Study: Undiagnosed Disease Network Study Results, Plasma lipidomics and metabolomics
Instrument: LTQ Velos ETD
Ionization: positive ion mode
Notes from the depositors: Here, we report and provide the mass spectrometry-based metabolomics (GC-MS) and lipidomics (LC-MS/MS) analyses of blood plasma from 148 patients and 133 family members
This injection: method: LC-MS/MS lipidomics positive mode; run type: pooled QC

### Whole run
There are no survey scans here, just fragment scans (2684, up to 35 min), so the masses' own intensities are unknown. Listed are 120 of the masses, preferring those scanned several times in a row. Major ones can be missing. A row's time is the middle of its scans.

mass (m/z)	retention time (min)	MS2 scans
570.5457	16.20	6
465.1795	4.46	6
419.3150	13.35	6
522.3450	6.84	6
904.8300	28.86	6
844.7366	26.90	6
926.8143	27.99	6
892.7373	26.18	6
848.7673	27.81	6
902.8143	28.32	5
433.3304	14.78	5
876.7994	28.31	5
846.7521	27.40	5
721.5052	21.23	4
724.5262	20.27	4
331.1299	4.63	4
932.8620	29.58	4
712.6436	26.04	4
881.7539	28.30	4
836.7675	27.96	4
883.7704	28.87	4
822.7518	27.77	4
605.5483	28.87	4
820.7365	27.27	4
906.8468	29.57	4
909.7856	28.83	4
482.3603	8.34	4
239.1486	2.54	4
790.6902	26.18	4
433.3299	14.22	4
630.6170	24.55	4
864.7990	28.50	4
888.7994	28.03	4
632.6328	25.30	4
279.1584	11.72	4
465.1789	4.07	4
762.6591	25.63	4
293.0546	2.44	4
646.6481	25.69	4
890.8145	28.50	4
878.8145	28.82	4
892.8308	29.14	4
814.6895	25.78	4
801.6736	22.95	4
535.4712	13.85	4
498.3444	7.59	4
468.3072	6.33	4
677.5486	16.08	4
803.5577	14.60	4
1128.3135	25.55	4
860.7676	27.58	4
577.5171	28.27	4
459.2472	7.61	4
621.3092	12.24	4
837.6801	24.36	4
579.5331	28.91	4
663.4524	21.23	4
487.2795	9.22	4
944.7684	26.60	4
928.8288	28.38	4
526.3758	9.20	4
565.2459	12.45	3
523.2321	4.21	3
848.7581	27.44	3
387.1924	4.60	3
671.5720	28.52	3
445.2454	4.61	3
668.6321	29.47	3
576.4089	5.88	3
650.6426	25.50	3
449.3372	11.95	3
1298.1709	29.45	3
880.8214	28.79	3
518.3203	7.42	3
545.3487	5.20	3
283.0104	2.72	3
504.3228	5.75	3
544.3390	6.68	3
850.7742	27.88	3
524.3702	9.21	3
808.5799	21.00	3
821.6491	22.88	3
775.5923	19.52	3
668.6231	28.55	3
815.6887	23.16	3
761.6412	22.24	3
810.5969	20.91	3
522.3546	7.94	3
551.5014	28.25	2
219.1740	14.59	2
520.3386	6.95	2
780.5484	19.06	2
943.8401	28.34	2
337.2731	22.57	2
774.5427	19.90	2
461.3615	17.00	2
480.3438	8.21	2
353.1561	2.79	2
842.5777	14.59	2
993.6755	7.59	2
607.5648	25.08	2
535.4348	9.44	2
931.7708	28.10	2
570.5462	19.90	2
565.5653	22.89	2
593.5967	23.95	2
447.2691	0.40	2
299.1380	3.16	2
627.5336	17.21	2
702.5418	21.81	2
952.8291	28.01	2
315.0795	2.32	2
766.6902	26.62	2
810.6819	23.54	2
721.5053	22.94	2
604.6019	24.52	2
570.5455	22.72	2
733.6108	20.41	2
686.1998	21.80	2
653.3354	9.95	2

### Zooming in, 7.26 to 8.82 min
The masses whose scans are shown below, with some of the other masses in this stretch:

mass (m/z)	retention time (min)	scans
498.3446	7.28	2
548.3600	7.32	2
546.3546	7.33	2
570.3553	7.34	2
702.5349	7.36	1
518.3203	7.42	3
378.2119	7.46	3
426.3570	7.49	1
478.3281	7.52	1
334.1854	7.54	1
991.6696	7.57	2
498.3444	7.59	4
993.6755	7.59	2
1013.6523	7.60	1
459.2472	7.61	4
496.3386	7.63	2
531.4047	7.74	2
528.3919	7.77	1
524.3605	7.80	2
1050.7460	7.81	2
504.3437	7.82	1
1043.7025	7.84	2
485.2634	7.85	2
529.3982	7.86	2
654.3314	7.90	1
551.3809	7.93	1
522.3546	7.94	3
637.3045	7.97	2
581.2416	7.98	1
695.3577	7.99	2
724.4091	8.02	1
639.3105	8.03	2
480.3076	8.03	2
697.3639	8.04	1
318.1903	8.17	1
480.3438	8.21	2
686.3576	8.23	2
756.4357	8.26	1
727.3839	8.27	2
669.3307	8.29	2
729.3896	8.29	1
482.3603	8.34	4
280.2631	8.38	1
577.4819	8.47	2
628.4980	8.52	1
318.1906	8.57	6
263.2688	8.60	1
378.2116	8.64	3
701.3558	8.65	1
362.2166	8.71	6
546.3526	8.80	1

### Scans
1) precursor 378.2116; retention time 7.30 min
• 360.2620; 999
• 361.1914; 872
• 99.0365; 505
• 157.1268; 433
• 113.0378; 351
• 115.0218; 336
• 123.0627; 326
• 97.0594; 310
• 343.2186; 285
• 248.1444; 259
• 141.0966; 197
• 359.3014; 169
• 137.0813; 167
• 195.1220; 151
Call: Fragments with one fitting formula: 113.0378 C9H5+.

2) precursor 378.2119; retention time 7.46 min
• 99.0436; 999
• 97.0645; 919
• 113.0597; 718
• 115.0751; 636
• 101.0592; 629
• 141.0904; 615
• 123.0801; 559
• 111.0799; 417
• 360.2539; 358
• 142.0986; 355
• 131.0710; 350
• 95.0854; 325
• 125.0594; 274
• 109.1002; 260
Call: Tentative formulas, best first: C17H32NO8+ 0.61. Top candidate: [M+NH4]+ of C17H28O8. If C17H32NO8+: assigned product ions: 141.0904 C8H13O2+, 131.0710 C6H11O3+, 125.0594 C7H9O2+, 123.0801 C8H11O+, 115.0751 C6H11O2+, 113.0597 C6H9O2+, 111.0799 C7H11O+, 109.1002 C8H13+, 101.0592 C5H9O2+, 99.0436 C5H7O2+, 97.0645 C6H9O+, 95.0854 C7H11+.

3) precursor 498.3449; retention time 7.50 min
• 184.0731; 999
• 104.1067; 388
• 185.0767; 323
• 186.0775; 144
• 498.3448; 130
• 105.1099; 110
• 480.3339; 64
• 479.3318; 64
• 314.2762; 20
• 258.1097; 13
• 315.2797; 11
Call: Composition C24H51NO7P+; not identified further. Class: Glycerophospholipids. The selected precursor is its M+2 isotope peak.

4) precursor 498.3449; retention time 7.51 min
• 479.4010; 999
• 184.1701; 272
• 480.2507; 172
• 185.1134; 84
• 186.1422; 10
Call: Composition C24H51NO7P+; not identified further. The selected precursor is its M+2 isotope peak.

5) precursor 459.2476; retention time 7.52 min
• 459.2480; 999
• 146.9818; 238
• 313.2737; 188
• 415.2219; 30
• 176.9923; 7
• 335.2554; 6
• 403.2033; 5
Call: [M+Na]+ of C21H41O7P; a weak lead is C=COP(=O)(O)OCC(O)COC(=O)CCCCCCCCCCCCCCC or something close to it. Class: Glycerophospholipids.
Chance of each structure for C21H41O7P [M+Na]+:
C=COP(=O)(O)OCC(O)COC(=O)CCCCCCCCCCCCCCC 0.25
CCCCCCCCCCCCCCCC(=O)OCC(O)COP1(=O)OCCO1 (in silico) 0.10
none of these 0.65
Peak assignments:
146.9818 C2H5NaO4P+
313.2737 C19H37O3+ (C2H4NaO4P lost)
459.2480 precursor

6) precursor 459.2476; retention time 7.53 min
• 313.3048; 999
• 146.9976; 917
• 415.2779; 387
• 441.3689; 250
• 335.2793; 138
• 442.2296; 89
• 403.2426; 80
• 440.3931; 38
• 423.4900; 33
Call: Tentative composition C21H41NaO7P+. This scan alone may not settle the call.

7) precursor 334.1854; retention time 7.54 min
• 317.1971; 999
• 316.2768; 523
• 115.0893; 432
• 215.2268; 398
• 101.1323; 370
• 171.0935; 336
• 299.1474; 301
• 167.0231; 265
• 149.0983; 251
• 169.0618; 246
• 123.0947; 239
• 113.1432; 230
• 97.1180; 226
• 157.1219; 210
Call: Tentative composition C15H28NO7+. This scan alone may not settle the call.

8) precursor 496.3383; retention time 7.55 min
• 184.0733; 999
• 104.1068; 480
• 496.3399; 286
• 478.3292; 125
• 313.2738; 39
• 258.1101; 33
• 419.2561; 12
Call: lysophosphatidylcholine; LPC 16:0; C24H50NO7P; [M+H]+.
Peak assignments:
104.1068 C5H14NO+
184.0733 C5H15NO4P+
478.3292 C24H49NO6P+ (H2O lost)
496.3399 precursor

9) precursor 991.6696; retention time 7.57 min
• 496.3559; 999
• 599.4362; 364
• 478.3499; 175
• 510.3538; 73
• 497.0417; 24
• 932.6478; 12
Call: Comes out with scan 8, and the two masses fit one molecule, C24H50NO7P, as [M+H]+ there and [2M+H]+ here. The ion is then C48H101N2O14P2+.
Peak assignments:
510.3538 C25H53NO7P+

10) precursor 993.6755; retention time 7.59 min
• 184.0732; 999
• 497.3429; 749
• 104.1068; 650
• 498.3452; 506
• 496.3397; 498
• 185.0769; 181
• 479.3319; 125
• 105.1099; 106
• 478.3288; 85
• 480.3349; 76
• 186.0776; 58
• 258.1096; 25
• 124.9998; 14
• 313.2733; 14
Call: Tentative composition C48H101N2O14P2+. The selected precursor is its M+2 isotope peak.

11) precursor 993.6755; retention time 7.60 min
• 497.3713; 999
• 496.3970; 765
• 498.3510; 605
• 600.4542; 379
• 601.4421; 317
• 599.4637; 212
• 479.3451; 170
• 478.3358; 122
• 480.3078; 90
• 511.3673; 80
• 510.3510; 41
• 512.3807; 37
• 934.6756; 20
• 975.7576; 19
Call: Tentative composition C48H101N2O14P2+. The selected precursor is its M+2 isotope peak.

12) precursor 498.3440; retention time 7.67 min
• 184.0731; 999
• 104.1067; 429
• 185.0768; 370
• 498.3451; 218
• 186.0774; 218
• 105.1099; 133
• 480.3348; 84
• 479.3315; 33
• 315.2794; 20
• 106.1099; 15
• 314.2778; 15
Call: Tentative composition C24H51NO7P+. The selected precursor is its M+2 isotope peak.

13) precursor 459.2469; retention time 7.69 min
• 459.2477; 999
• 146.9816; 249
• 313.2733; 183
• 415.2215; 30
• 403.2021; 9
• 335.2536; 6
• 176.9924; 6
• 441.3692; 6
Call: [M+Na]+ of C21H41O7P; a weak lead is C=COP(=O)(O)OCC(O)COC(=O)CCCCCCCCCCCCCCC or something close to it. Class: Glycerophospholipids.
Chance of each structure for C21H41O7P [M+Na]+:
C=COP(=O)(O)OCC(O)COC(=O)CCCCCCCCCCCCCCC 0.25
CCCCCCCCCCCCCCCC(=O)OCC(O)COP1(=O)OCCO1 (in silico) 0.10
none of these 0.65
Peak assignments:
146.9816 C2H5NaO4P+
313.2733 C19H37O3+ (C2H4NaO4P lost)
415.2215 C19H37NaO6P+ (C2H4O lost)
459.2477 precursor

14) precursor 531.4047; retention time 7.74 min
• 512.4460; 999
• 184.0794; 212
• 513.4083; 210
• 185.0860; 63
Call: Tentative composition C33H55O5+. This scan alone may not settle the call. Some main peaks are unassigned, so the spectrum may be mixed.

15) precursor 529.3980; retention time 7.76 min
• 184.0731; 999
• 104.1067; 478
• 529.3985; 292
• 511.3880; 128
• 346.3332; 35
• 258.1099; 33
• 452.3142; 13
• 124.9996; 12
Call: Neutral losses: H2O to 511.3880. Fragments with one fitting formula: 104.1067 C5H14NO+. Possible markers: 104.1067 (choline). Tentative formulas, best first: C25H58N2O7P+ 0.23.

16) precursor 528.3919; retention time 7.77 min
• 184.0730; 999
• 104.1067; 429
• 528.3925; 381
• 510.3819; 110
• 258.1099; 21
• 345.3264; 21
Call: Neutral losses: H2O to 510.3819. Fragments with one fitting formula: 104.1067 C5H14NO+. Possible markers: 104.1067 (choline).

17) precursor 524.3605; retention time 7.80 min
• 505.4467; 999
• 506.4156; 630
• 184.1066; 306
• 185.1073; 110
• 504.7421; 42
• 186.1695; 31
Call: Composition C26H53NO7P+; not identified further. The selected precursor is its M+2 isotope peak.

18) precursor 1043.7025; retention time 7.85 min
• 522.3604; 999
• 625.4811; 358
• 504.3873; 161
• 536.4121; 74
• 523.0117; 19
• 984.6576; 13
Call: Tentative composition C52H105N2O14P2+. This scan alone may not settle the call. Some main peaks are unassigned, so the spectrum may be mixed.

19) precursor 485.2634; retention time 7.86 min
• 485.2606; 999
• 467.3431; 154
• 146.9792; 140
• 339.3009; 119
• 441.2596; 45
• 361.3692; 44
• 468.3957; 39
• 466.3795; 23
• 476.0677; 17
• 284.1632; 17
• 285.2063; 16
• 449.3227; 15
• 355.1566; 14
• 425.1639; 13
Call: Composition C23H43NaO7P+; not identified further. This scan alone may not settle the call.

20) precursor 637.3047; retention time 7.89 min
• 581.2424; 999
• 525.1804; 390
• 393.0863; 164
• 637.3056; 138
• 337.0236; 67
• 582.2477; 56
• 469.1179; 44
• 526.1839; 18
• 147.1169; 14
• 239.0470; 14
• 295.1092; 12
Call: Tentative composition C33H51O8P2+. Another ion of the same compound would help confirm this.
Peak assignments:
337.0236 C11H15O8P2+
393.0863 C15H23O8P2+
469.1179 C21H27O8P2+ (C12H24 lost)
525.1804 C25H35O8P2+ (C8H16 lost)
581.2424 C29H43O8P2+ (C4H8 lost)
637.3056 precursor

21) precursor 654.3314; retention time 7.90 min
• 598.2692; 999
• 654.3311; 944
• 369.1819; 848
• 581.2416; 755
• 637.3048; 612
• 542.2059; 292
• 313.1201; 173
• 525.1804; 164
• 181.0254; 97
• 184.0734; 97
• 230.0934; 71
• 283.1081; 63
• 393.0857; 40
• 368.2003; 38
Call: Tentative composition C33H54NO8P2+. This scan alone may not settle the call.
Peak assignments:
181.0254 C5H10O5P+
184.0734 C5H15NO4P+
230.0934 C10H17NO3P+
283.1081 C14H20O4P+
313.1201 C15H22O5P+
369.1819 C19H30O5P+
393.0857 C15H23O8P2+
525.1804 C25H35O8P2+ (C8H19N lost)
542.2059 C25H38NO8P2+ (C8H16 lost)
581.2416 C29H43O8P2+ (C4H11N lost)
598.2692 C29H46NO8P2+ (C4H8 lost)
637.3048 C33H51O8P2+ (NH3 lost)
654.3311 precursor

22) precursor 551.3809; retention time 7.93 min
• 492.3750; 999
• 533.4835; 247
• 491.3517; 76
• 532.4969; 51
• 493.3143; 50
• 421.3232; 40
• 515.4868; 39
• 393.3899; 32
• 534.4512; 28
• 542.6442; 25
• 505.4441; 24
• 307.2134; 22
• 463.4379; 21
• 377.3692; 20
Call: Tentative composition C32H52N2NaO4+. Another ion of the same compound would help confirm this.

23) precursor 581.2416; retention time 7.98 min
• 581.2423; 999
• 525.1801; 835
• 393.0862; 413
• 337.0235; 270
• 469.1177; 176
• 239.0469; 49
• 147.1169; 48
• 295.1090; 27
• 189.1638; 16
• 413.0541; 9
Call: Neutral losses: C4H8 to 525.1801. Fragments with one fitting formula: 147.1169 C11H15+. Tentative formulas, best first: C29H43O8P2+ 0.19.

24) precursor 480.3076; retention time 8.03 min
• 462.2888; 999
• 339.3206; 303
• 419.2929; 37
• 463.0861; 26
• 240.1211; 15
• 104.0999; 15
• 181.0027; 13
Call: Tentative composition C23H47NO7P+. This scan alone may not settle the call. Some main peaks are unassigned, so the spectrum may be mixed.

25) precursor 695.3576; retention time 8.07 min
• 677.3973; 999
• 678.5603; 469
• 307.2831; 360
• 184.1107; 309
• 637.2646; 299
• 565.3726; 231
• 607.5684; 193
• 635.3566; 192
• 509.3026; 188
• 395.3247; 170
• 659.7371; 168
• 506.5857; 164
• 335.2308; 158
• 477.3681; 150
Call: Tentative composition C35H57N2O8P2+. Another ion of the same compound would help confirm this.

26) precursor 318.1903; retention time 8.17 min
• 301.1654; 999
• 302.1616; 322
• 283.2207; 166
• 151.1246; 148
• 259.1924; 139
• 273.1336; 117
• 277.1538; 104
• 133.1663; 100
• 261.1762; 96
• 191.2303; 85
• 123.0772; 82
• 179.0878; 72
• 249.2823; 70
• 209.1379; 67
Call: Ion C15H28NO6+, likely [M+NH4]+ of C15H24O6; structure open. This scan alone may not settle the call.
Peak assignments:
209.1379 C9H21O5+ (C6H7NO lost)
273.1336 C13H21O6+ (C2H7N lost)
301.1654 C15H25O6+ (NH3 lost)

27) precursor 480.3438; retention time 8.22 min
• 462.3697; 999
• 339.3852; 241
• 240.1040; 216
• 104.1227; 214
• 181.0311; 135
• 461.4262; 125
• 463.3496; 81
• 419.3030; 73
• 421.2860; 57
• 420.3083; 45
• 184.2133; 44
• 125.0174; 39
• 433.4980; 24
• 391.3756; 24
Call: Tentative composition C24H51NO6P+.

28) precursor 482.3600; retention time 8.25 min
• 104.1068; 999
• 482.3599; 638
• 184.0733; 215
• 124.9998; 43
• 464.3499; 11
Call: Probably LPC O-16:0, C24H52NO6P, as [M+H]+.
Peak assignments:
104.1068 C5H14NO+
124.9998 C2H6O4P+
184.0733 C5H15NO4P+
482.3599 precursor

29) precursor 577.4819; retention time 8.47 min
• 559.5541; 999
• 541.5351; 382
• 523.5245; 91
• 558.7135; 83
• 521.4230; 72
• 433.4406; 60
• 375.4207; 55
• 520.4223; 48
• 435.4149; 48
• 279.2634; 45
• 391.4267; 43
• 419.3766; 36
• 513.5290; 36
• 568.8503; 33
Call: Composition C36H65O5+; not identified further. This scan alone may not settle the call. Some main peaks are unassigned, so the spectrum may be mixed.

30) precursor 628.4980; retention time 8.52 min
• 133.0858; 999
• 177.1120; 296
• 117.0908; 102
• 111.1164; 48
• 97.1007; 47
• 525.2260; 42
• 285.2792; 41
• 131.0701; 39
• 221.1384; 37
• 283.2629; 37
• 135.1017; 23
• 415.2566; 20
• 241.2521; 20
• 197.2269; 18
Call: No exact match. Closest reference: Polidocanol, CCCCCCCCCCCCOCCOCCOCCOCCOCCOCCOCCOCCOCCO ([M+NH4]+ 600.4681), shifted by +28.0313 (+C2H4). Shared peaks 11, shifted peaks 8. Formula C32H66O10, [M+NH4]+. The scaffold is a hypothesis.
Peak assignments:
97.1007 C7H13+
111.1164 C8H15+
117.0908 C6H13O2+
131.0701 C6H11O3+
133.0858 C6H13O3+
135.1017 C6H15O3+
177.1120 C8H17O4+
197.2269 C14H29+
221.1384 C10H21O5+
241.2521 C16H33O+
285.2792 C18H37O2+

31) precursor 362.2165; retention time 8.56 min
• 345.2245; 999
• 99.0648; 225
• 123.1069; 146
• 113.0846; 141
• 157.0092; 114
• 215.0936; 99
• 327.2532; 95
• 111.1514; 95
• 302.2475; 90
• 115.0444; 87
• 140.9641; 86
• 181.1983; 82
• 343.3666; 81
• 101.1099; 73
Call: Composition C17H32NO7+; not identified further. This scan alone may not settle the call.

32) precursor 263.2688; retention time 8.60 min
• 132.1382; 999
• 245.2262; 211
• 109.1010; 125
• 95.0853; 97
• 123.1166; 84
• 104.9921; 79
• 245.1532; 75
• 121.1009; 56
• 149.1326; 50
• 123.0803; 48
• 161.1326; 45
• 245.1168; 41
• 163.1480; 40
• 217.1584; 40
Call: Tentative composition C14H35N2O2+.
Peak assignments:
95.0853 C7H11+
109.1010 C8H13+
121.1009 C9H13+
123.1166 C9H15+
132.1382 C7H18NO+ (C7H17NO lost)

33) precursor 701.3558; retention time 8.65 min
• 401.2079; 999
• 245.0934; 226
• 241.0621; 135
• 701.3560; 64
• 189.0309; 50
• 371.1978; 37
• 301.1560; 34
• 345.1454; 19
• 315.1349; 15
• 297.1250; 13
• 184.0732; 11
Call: Tentative composition C35H59O10P2+.
Peak assignments:
189.0309 C7H10O4P+
241.0621 C11H14O4P+
245.0934 C11H18O4P+
401.2079 C20H34O6P+
701.3560 precursor

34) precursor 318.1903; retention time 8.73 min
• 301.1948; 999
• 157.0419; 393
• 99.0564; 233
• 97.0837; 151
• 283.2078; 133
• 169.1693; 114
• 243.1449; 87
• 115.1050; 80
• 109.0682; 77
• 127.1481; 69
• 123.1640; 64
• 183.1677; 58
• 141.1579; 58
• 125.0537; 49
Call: Composition C15H28NO6+; not identified further. This scan alone may not settle the call. Some main peaks are unassigned, so the spectrum may be mixed.

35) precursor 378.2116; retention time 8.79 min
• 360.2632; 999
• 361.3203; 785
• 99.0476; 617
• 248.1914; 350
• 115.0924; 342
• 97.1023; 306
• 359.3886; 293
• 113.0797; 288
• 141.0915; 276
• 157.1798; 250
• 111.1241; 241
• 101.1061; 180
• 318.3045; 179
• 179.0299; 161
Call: Tentative composition C17H32NO8+. This scan alone may not settle the call. Some main peaks are unassigned, so the spectrum may be mixed.

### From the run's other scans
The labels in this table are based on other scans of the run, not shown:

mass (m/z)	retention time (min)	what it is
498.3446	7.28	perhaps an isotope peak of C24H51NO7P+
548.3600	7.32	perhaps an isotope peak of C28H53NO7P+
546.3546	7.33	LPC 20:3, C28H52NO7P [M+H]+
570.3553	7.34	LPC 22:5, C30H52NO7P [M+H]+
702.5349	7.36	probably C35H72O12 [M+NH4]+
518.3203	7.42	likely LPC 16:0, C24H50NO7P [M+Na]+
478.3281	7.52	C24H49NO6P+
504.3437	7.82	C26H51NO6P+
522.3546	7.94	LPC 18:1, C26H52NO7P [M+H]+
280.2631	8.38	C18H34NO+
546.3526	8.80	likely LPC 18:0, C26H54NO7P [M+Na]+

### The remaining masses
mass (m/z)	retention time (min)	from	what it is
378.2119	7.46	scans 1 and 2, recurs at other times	not assigned (perhaps background, or a peak's tail)
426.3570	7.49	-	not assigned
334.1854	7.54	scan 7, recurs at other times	tentatively C15H28NO7+ (perhaps background, or a peak's tail)
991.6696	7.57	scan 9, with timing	probably [2M+H]+ of the molecule that gives 496.3386 (LPC 16:0)
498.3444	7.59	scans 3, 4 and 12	perhaps an isotope peak of C24H51NO7P+
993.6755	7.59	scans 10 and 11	perhaps an isotope peak of C48H101N2O14P2+
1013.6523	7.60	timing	probably [2M+Na]+ of the molecule that gives 496.3386 (LPC 16:0)
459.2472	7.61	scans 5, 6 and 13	tentatively C=COP(=O)(O)OCC(O)COC(=O)CCCCCCCCCCCCCCC or an isomer, C21H41O7P [M+Na]+
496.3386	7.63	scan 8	LPC 16:0, C24H50NO7P [M+H]+
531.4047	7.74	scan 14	tentatively C33H55O5+ (the spectrum may be mixed)
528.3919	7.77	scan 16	not assigned
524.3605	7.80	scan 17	perhaps an isotope peak of C26H53NO7P+
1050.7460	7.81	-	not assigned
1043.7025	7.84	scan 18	tentatively C52H105N2O14P2+ (the spectrum may be mixed)
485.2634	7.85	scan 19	probably C23H43NaO7P+
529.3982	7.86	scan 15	not assigned
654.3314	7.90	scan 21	tentatively C33H54NO8P2+
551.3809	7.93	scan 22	tentatively C32H52N2NaO4+
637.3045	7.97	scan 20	tentatively C33H51O8P2+
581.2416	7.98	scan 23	not assigned
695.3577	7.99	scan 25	tentatively C35H57N2O8P2+
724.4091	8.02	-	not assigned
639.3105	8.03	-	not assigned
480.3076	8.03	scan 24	tentatively C23H47NO7P+ (the spectrum may be mixed)
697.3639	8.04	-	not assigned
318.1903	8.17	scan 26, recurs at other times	probably C15H24O6 [M+NH4]+ (perhaps background, or a peak's tail)
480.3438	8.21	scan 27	tentatively C24H51NO6P+
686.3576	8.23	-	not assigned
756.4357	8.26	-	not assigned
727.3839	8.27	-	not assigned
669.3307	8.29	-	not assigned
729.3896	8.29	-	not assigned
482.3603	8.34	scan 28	likely LPC O-16:0, C24H52NO6P [M+H]+
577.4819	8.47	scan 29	probably C36H65O5+ (the spectrum may be mixed)
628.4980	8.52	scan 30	probably C32H66O10 [M+NH4]+
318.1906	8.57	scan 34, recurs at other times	probably C15H28NO6+ (the spectrum may be mixed) (perhaps background, or a peak's tail)
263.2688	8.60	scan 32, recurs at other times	tentatively C14H35N2O2+ (perhaps background, or a peak's tail)
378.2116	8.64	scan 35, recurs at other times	tentatively C17H32NO8+ (the spectrum may be mixed) (perhaps background, or a peak's tail)
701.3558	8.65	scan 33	tentatively C35H59O10P2+
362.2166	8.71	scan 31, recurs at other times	probably C17H32NO7+ (perhaps background, or a peak's tail)

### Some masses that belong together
- At 7.63 min, 3 masses probably come from one molecule, LPC 16:0 (C24H50NO7P): 496.3386 [M+H]+, 991.6696 [2M+H]+ and 1013.6523 [2M+Na]+.